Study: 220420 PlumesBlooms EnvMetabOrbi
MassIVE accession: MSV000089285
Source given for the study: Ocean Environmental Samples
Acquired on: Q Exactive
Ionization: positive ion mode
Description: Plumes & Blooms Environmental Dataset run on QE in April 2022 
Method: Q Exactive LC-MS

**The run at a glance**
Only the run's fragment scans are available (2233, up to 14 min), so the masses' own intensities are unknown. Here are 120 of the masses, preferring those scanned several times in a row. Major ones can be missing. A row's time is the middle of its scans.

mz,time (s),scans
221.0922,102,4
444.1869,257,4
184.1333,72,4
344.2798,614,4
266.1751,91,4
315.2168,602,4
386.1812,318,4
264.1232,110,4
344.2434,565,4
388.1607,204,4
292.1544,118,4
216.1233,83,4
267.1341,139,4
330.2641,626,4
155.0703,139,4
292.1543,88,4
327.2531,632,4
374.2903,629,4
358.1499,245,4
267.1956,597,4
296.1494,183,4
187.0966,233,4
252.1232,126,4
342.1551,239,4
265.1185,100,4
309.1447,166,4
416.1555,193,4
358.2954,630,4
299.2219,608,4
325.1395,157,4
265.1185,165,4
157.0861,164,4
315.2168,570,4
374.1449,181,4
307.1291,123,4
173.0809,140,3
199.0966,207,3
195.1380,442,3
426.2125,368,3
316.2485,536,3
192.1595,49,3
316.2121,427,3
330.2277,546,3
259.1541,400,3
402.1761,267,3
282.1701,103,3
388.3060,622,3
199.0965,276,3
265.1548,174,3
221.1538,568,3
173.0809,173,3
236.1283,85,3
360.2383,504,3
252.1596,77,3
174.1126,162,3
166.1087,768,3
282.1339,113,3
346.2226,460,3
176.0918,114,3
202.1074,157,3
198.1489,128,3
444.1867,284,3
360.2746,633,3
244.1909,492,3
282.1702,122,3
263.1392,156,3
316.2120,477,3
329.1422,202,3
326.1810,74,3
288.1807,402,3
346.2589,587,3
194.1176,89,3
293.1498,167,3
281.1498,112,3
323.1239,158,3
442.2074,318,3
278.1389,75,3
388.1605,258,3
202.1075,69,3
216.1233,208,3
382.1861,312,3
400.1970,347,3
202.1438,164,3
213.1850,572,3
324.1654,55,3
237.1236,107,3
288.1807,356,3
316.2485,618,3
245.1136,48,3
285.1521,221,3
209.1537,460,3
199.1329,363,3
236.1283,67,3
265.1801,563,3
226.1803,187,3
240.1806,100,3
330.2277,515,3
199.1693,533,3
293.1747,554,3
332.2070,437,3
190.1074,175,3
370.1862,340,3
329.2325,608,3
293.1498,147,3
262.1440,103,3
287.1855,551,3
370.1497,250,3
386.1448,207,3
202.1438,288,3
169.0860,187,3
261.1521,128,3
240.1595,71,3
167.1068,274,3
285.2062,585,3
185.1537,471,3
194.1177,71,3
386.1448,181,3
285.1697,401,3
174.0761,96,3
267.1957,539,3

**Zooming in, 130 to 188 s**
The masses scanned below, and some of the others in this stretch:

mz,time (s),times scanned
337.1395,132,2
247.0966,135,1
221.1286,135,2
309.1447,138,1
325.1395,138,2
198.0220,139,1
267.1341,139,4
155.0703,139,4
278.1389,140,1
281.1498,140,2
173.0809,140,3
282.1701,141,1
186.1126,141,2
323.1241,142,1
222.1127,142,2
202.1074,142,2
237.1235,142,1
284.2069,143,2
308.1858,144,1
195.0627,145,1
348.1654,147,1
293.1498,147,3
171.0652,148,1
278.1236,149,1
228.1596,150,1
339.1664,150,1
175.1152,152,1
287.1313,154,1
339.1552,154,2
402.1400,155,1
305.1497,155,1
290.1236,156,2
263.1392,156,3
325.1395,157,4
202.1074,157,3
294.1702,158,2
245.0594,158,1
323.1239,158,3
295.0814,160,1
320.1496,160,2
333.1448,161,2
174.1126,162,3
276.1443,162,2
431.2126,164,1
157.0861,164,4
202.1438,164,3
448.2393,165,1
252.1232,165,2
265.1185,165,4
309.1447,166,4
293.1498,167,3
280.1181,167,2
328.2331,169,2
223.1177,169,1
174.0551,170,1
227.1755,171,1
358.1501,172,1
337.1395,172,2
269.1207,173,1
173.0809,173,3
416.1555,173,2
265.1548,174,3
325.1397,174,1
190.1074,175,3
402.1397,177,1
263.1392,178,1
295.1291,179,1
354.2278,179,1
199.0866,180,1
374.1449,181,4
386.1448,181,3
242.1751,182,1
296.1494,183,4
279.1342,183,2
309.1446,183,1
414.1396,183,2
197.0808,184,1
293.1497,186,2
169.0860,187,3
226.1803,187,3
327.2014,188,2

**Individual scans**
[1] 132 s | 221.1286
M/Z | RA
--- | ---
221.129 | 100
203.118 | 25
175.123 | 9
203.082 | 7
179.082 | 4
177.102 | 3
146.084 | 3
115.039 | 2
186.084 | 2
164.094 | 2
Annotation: Ion formula C12H17N2O2+; adduct and structure open.
Assigned peaks: 221.129 C12H17N2O2+ precursor; 203.118 C12H15N2O+; 179.082 C9H11N2O2+; 177.102 C10H13N2O+; 175.123 C11H15N2+; 146.084 C9H10N2+•

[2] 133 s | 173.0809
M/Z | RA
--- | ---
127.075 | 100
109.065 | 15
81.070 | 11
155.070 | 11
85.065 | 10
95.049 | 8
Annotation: C8H13O4+; most likely C8H12O4 as [M+H]+. No structure assigned.
Assigned peaks: 155.070 C8H11O3+; 127.075 C7H11O2+; 109.065 C7H9O+; 95.049 C6H7O+; 85.065 C5H9O+; 81.070 C6H9+

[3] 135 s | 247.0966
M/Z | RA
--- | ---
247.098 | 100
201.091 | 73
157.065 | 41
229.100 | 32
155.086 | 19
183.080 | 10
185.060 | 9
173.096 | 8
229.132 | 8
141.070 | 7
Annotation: Ion formula C14H15O4+; adduct and structure open.
Assigned peaks: 247.098 C14H15O4+ precursor; 201.091 C13H13O2+; 185.060 C12H9O2+; 183.080 C13H11O+; 173.096 C12H13O+; 157.065 C11H9O+; 155.086 C12H11+; 141.070 C11H9+

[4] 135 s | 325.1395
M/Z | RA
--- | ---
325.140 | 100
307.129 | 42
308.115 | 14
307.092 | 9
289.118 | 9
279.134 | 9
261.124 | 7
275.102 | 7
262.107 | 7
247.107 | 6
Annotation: C15H21N2O6+; most likely C15H20N2O6 as [M+H]+. No structure assigned.
Assigned peaks: 325.140 C15H21N2O6+ precursor; 307.129 C15H19N2O5+; 289.118 C15H17N2O4+; 279.134 C14H19N2O4+; 275.102 C14H15N2O4+; 262.107 C14H16NO4+; 261.124 C14H17N2O3+; 247.107 C13H15N2O3+

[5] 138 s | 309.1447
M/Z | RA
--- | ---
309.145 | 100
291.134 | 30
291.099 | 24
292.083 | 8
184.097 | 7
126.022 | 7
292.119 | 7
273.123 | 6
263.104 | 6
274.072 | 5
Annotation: Ion formula C15H21N2O5+; adduct and structure open.
Assigned peaks: 309.145 C15H21N2O5+ precursor; 291.134 C15H19N2O4+; 273.123 C15H17N2O3+; 263.104 C13H15N2O4+; 184.097 C9H14NO3+

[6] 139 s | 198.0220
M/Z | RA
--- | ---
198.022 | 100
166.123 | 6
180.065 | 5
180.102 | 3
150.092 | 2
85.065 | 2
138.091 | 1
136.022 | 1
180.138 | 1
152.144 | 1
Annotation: Unknown.

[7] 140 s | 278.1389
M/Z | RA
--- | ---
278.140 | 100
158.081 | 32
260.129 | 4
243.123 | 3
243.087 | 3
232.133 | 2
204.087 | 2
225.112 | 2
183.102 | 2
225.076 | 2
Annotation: Ion formula C15H20NO4+; adduct and structure open.
Assigned peaks: 278.140 C15H20NO4+ precursor; 260.129 C15H18NO3+; 232.133 C14H18NO2+; 225.112 C12H17O4+; 183.102 C10H15O3+; 158.081 C7H12NO3+

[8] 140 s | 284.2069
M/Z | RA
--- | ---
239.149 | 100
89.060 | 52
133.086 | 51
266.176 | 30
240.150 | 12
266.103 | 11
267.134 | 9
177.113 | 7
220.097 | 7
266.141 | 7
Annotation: C12H30NO6+; most likely C12H26O6 as [M+NH4]+. No structure assigned.
Chance of each structure for C12H26O6 [M+NH4]+: 3,6,9,12,15-Pentaoxaheptadecan-1-ol, CCOCCOCCOCCOCCOCCO 41%; something else 59%
Assigned peaks: 239.149 C10H23O6+; 133.086 C6H13O3+; 89.060 C4H9O2+

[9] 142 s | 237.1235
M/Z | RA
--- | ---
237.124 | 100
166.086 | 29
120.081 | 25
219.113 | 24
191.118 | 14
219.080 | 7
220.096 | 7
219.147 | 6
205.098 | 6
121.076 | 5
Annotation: Ion formula C12H17N2O3+; adduct and structure open.
Assigned peaks: 237.124 C12H17N2O3+ precursor; 220.096 C12H14NO3+; 219.113 C12H15N2O2+; 205.098 C11H13N2O2+; 191.118 C11H15N2O+; 166.086 C9H12NO2+; 121.076 C7H9N2+; 120.081 C8H10N+

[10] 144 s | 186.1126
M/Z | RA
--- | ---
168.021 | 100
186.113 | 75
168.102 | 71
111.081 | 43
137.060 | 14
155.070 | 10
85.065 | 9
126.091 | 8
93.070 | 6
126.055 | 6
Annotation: Ion formula C9H16NO3+; adduct and structure open.
Assigned peaks: 186.113 C9H16NO3+ precursor; 168.102 C9H14NO2+; 155.070 C8H11O3+; 137.060 C8H9O2+; 126.091 C7H12NO+; 126.055 C6H8NO2+; 111.081 C7H11O+; 93.070 C7H9+; 85.065 C5H9O+

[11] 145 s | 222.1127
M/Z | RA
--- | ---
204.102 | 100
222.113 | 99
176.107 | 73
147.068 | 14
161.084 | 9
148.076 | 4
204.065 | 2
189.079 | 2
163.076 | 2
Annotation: C12H16NO3+; most likely C12H15NO3 as [M+H]+. No structure assigned.
Assigned peaks: 222.113 C12H16NO3+ precursor; 204.102 C12H14NO2+; 176.107 C11H14NO+; 148.076 C9H10NO+; 147.068 C9H9NO+•

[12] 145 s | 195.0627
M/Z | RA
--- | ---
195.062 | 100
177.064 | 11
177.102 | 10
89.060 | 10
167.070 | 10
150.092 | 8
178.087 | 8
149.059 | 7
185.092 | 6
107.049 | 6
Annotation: Ion formula C8H12NaO4+; adduct and structure open. This ion alone may not settle the call.

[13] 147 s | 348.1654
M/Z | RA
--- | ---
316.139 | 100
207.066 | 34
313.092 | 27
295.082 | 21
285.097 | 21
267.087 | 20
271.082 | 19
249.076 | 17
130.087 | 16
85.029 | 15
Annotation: Ion formula C15H26NO8+; adduct and structure open.
Assigned peaks: 316.139 C14H22NO7+; 285.097 C13H17O7+; 271.082 C12H15O7+; 267.087 C13H15O6+; 249.076 C13H13O5+; 85.029 C4H5O2+

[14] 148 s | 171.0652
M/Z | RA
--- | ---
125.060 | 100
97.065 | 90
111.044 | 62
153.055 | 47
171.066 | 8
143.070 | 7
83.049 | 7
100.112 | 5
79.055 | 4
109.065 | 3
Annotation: C8H11O4+; most likely C8H10O4 as [M+H]+. No structure assigned.
Assigned peaks: 171.066 C8H11O4+ precursor; 153.055 C8H9O3+; 143.070 C7H11O3+; 125.060 C7H9O2+; 111.044 C6H7O2+; 97.065 C6H9O+; 83.049 C5H7O+

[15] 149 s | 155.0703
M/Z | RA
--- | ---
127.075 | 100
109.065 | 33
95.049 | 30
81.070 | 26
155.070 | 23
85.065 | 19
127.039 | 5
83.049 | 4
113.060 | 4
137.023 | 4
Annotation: This mass peaks at the same time as that of scan 2, and the two masses fit one molecule, C8H12O4, as [M+H]+ there and [M+H-H2O]+ here. So this ion is probably C8H11O3+.
Assigned peaks: 155.070 C8H11O3+ precursor; 127.075 C7H11O2+; 127.039 C6H7O3+; 109.065 C7H9O+; 95.049 C6H7O+; 85.065 C5H9O+; 83.049 C5H7O+; 81.070 C6H9+

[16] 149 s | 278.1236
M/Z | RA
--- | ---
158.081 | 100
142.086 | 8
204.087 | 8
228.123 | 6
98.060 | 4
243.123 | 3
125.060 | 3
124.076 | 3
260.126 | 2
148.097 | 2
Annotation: C11H20NO7+; most likely C11H19NO7 as [M+H]+. No structure assigned.
Assigned peaks: 204.087 C8H14NO5+; 158.081 C7H12NO3+; 142.086 C7H12NO2+

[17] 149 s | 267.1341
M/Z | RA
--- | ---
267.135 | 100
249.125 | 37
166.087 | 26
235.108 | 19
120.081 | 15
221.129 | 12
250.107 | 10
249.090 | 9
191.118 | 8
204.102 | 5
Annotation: C13H19N2O4+; most likely C13H18N2O4 as [M+H]+. No structure assigned.
Assigned peaks: 267.135 C13H19N2O4+ precursor; 250.107 C13H16NO4+; 249.125 C13H17N2O3+; 235.108 C12H15N2O3+; 221.129 C12H17N2O2+; 204.102 C12H14NO2+; 191.118 C11H15N2O+; 166.087 C9H12NO2+; 120.081 C8H10N+

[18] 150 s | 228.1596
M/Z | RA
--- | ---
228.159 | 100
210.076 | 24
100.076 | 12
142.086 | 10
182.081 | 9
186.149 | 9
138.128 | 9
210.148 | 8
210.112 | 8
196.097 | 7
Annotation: Ion formula probably C12H22NO3+. This ion alone may not settle the call.

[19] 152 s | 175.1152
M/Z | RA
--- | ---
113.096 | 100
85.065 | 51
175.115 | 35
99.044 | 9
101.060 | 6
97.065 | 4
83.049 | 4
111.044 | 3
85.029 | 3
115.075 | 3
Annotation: Ion formula C9H19OS+; adduct and structure open.
Chance of each structure for C9H19OS [M]+: CCCCC(=O)CC[S+](C)C (in silico) 12%; CC(C)CC(=O)CC[S+](C)C (in silico) 7%; something else 81%
Assigned peaks: 175.115 C9H19OS+ precursor; 113.096 C7H13O+; 97.065 C6H9O+; 85.065 C5H9O+

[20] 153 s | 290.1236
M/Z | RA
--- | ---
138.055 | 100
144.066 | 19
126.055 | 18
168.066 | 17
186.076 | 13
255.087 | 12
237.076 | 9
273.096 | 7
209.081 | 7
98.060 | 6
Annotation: Ion formula C12H20NO7+; adduct and structure open.
Assigned peaks: 273.096 C12H17O7+; 255.087 C12H15O6+; 237.076 C12H13O5+; 209.081 C11H13O4+; 186.076 C8H12NO4+; 168.066 C8H10NO3+; 144.066 C6H10NO3+; 138.055 C7H8NO2+; 126.055 C6H8NO2+; 98.060 C5H8NO+

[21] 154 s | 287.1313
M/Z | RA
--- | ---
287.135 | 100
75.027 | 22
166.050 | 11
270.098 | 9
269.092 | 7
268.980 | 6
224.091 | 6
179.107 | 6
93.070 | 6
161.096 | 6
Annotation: Fragments with one fitting formula: 93.070 C7H9+.

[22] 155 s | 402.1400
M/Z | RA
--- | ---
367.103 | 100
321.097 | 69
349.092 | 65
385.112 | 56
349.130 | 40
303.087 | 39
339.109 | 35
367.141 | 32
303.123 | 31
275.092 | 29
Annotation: C17H24NO10+; most likely C17H20O10 as [M+NH4]+. No structure assigned.
Assigned peaks: 367.103 C17H19O9+; 349.092 C17H17O8+; 339.109 C16H19O8+; 321.097 C16H17O7+; 303.087 C16H15O6+; 275.092 C15H15O5+

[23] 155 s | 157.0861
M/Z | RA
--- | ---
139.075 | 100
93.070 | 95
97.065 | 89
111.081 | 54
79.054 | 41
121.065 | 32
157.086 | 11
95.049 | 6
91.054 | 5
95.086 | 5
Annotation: Ion formula C8H13O3+; adduct and structure open.
Assigned peaks: 157.086 C8H13O3+ precursor; 139.075 C8H11O2+; 121.065 C8H9O+; 111.081 C7H11O+; 97.065 C6H9O+; 95.086 C7H11+; 95.049 C6H7O+; 93.070 C7H9+; 91.054 C7H7+; 79.054 C6H7+

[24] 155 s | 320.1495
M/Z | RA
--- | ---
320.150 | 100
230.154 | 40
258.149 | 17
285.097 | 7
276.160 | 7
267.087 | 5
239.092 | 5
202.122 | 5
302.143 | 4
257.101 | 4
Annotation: C17H22NO5+; most likely C17H21NO5 as [M+H]+. No structure assigned.
Assigned peaks: 320.150 C17H22NO5+ precursor; 276.160 C16H22NO3+; 258.149 C16H20NO2+; 239.092 C12H15O5+; 230.154 C15H20NO+; 202.122 C13H16NO+

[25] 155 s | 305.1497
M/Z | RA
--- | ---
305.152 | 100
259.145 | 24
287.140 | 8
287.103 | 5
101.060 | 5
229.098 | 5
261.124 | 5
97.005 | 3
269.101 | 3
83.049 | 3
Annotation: Ion formula C16H21N2O4+; adduct and structure open.
Assigned peaks: 305.152 C16H21N2O4+ precursor; 287.140 C16H19N2O3+; 261.124 C14H17N2O3+; 259.145 C15H19N2O2+; 229.098 C13H13N2O2+; 101.060 C5H9O2+; 83.049 C5H7O+

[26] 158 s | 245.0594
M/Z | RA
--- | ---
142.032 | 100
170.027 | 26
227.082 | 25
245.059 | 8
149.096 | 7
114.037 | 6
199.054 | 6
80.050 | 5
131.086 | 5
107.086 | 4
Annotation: Ion formula probably C9H13N2O4S+.
Assigned peaks: 245.059 C9H13N2O4S+ precursor; 199.054 C8H11N2O2S+; 170.027 C7H8NO2S+; 142.032 C6H8NOS+; 114.037 C5H8NS+; 80.050 C5H6N+

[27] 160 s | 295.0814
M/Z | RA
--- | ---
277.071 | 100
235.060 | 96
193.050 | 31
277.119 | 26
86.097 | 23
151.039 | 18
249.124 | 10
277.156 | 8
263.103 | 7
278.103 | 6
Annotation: Neutral losses: H2O to 277.071, C2H4O2 to 235.060. Fragments with one fitting formula: 86.097 C5H12N+. Possible markers: 86.097 (leucine or isoleucine immonium).

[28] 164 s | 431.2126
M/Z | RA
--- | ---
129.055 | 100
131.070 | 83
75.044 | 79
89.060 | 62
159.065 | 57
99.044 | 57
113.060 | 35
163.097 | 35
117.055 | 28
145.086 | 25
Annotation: Fragments with one fitting formula: 163.097 C7H15O4+, 159.065 C7H11O4+, 145.086 C7H13O3+, 131.070 C6H11O3+, 129.055 C6H9O3+, 117.055 C5H9O3+, 113.060 C6H9O2+, 99.044 C5H7O2+, 89.060 C4H9O2+, 75.044 C3H7O2+. Possible markers: 89.060 (polyethylene glycol unit).

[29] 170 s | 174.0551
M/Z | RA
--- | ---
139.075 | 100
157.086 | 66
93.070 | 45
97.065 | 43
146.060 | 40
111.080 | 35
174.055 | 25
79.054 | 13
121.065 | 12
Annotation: Ion formula C10H8NO2+; adduct and structure open. Much of the strong signal is not assigned to this ion.

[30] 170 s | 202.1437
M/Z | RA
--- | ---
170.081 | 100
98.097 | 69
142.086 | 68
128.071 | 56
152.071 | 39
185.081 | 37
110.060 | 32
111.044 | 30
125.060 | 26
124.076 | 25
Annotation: Ion formula probably C10H20NO3+.
Assigned peaks: 142.086 C7H12NO2+; 128.071 C6H10NO2+; 125.060 C7H9O2+; 124.076 C7H10NO+; 111.044 C6H7O2+; 110.060 C6H8NO+; 98.097 C6H12N+

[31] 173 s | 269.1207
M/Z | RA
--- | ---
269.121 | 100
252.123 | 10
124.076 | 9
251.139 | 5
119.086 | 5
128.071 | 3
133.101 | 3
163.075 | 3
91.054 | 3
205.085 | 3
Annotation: Fragments with one fitting formula: 133.101 C10H13+, 128.071 C6H10NO2+, 119.086 C9H11+, 91.054 C7H7+. Possible markers: 91.054 (benzyl or tropylium).

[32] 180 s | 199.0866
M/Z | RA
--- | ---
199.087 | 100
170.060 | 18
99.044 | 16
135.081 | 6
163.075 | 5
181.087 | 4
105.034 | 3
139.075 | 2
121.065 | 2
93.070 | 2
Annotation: C12H11N2O+; most likely C12H10N2O as [M+H]+. No structure assigned.

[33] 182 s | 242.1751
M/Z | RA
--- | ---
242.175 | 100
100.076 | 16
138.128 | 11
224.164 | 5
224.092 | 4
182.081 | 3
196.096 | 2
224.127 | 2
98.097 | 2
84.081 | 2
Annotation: C13H24NO3+; most likely C13H23NO3 as [M+H]+. No structure assigned.
Assigned peaks: 242.175 C13H24NO3+ precursor; 224.164 C13H22NO2+; 138.128 C9H16N+; 100.076 C5H10NO+; 98.097 C6H12N+; 84.081 C5H10N+

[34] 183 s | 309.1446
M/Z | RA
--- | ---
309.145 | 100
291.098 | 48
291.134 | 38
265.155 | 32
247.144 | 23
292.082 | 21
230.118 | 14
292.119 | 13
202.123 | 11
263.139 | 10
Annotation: Ion formula C15H21N2O5+; adduct and structure open. A better scan would help confirm this.
Assigned peaks: 309.145 C15H21N2O5+ precursor; 292.119 C15H18NO5+; 291.134 C15H19N2O4+; 265.155 C14H21N2O3+; 263.139 C14H19N2O3+; 247.144 C14H19N2O2+; 230.118 C14H16NO2+; 202.123 C13H16NO+

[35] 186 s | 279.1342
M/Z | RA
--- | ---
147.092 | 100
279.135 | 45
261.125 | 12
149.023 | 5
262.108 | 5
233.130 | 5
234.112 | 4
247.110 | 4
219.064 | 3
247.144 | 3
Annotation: [M+H]+ of C14H18N2O4, probably alpha-ribazole, Cc1cc2ncn(C3OC(CO)C(O)C3O)c2cc1C.
Chance of each structure for C14H18N2O4 [M+H]+: alpha-ribazole, Cc1cc2ncn(C3OC(CO)C(O)C3O)c2cc1C 80%; something else 20%
Assigned peaks: 279.135 C14H19N2O4+ precursor; 262.108 C14H16NO4+; 261.125 C14H17N2O3+; 233.130 C13H17N2O2+; 149.023 C8H5O3+; 147.092 C9H11N2+

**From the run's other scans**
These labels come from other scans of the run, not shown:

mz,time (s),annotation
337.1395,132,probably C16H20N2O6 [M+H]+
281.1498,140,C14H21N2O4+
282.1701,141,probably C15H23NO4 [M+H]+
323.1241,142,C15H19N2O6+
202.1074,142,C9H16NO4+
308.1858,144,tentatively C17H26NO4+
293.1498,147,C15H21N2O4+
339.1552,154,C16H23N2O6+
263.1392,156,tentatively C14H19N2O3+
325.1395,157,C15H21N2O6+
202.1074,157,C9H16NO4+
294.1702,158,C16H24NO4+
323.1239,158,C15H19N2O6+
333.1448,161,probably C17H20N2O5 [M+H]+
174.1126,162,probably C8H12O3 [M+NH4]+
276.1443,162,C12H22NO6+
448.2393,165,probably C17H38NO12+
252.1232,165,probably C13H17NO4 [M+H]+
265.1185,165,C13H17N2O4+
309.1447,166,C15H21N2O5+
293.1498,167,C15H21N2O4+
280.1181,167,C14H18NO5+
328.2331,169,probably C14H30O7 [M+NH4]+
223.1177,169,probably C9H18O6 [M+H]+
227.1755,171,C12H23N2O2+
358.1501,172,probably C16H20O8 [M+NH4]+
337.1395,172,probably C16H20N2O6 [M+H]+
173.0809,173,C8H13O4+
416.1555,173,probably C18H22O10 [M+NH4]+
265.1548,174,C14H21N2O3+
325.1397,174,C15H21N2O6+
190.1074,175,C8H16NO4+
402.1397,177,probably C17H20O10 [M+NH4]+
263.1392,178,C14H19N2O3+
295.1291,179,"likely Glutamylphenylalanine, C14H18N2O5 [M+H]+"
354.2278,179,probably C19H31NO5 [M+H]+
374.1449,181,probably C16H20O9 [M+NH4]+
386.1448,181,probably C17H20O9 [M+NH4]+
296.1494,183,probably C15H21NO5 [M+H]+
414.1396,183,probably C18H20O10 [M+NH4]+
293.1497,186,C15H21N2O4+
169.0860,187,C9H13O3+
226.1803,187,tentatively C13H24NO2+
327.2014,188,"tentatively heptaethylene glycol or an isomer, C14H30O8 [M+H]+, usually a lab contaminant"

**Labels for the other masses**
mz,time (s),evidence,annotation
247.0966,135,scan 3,C14H15O4+
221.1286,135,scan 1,C12H17N2O2+
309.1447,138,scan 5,C15H21N2O5+
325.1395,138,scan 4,probably C15H20N2O6 [M+H]+
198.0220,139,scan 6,no label
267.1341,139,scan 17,probably C13H18N2O4 [M+H]+
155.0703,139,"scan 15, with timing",probably [M+H-H2O]+ of the molecule that gives 173.0809 (C8H12O4)
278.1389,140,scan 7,C15H20NO4+
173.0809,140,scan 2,probably C8H12O4 [M+H]+
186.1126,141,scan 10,C9H16NO3+
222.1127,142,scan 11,probably C12H15NO3 [M+H]+
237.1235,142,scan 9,C12H17N2O3+
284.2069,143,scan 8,probably C12H26O6 [M+NH4]+
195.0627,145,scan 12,probably C8H12NaO4+
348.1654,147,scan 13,C15H26NO8+
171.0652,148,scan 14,probably C8H10O4 [M+H]+
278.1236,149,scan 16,probably C11H19NO7 [M+H]+
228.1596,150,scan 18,tentatively C12H22NO3+
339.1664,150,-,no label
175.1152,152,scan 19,C9H19OS+
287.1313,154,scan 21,no label
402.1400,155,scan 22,probably C17H20O10 [M+NH4]+
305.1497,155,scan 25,C16H21N2O4+
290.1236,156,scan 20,C12H20NO7+
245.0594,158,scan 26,tentatively C9H13N2O4S+
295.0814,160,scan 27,no label
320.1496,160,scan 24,probably C17H21NO5 [M+H]+
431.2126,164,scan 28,no label
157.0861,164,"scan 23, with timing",probably [M+H]+ of the molecule that gives 174.1126 (C8H12O3)
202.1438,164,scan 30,tentatively C10H20NO3+
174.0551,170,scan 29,probably C10H8NO2+ (the spectrum may be mixed)
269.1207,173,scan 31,no label
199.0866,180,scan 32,probably C12H10N2O [M+H]+
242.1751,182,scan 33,probably C13H23NO3 [M+H]+
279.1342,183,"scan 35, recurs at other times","likely alpha-ribazole, C14H18N2O4 [M+H]+ (perhaps background, or a peak's tail)"
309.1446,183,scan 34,probably C15H21N2O5+
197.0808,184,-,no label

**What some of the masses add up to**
- At 140 s, 2 masses probably come from one molecule, C8H12O4: 173.0809 [M+H]+ and 155.0703 [M+H-H2O]+.
- At 162 s, 2 masses probably come from one molecule, C8H12O3: 174.1126 [M+NH4]+ and 157.0861 [M+H]+.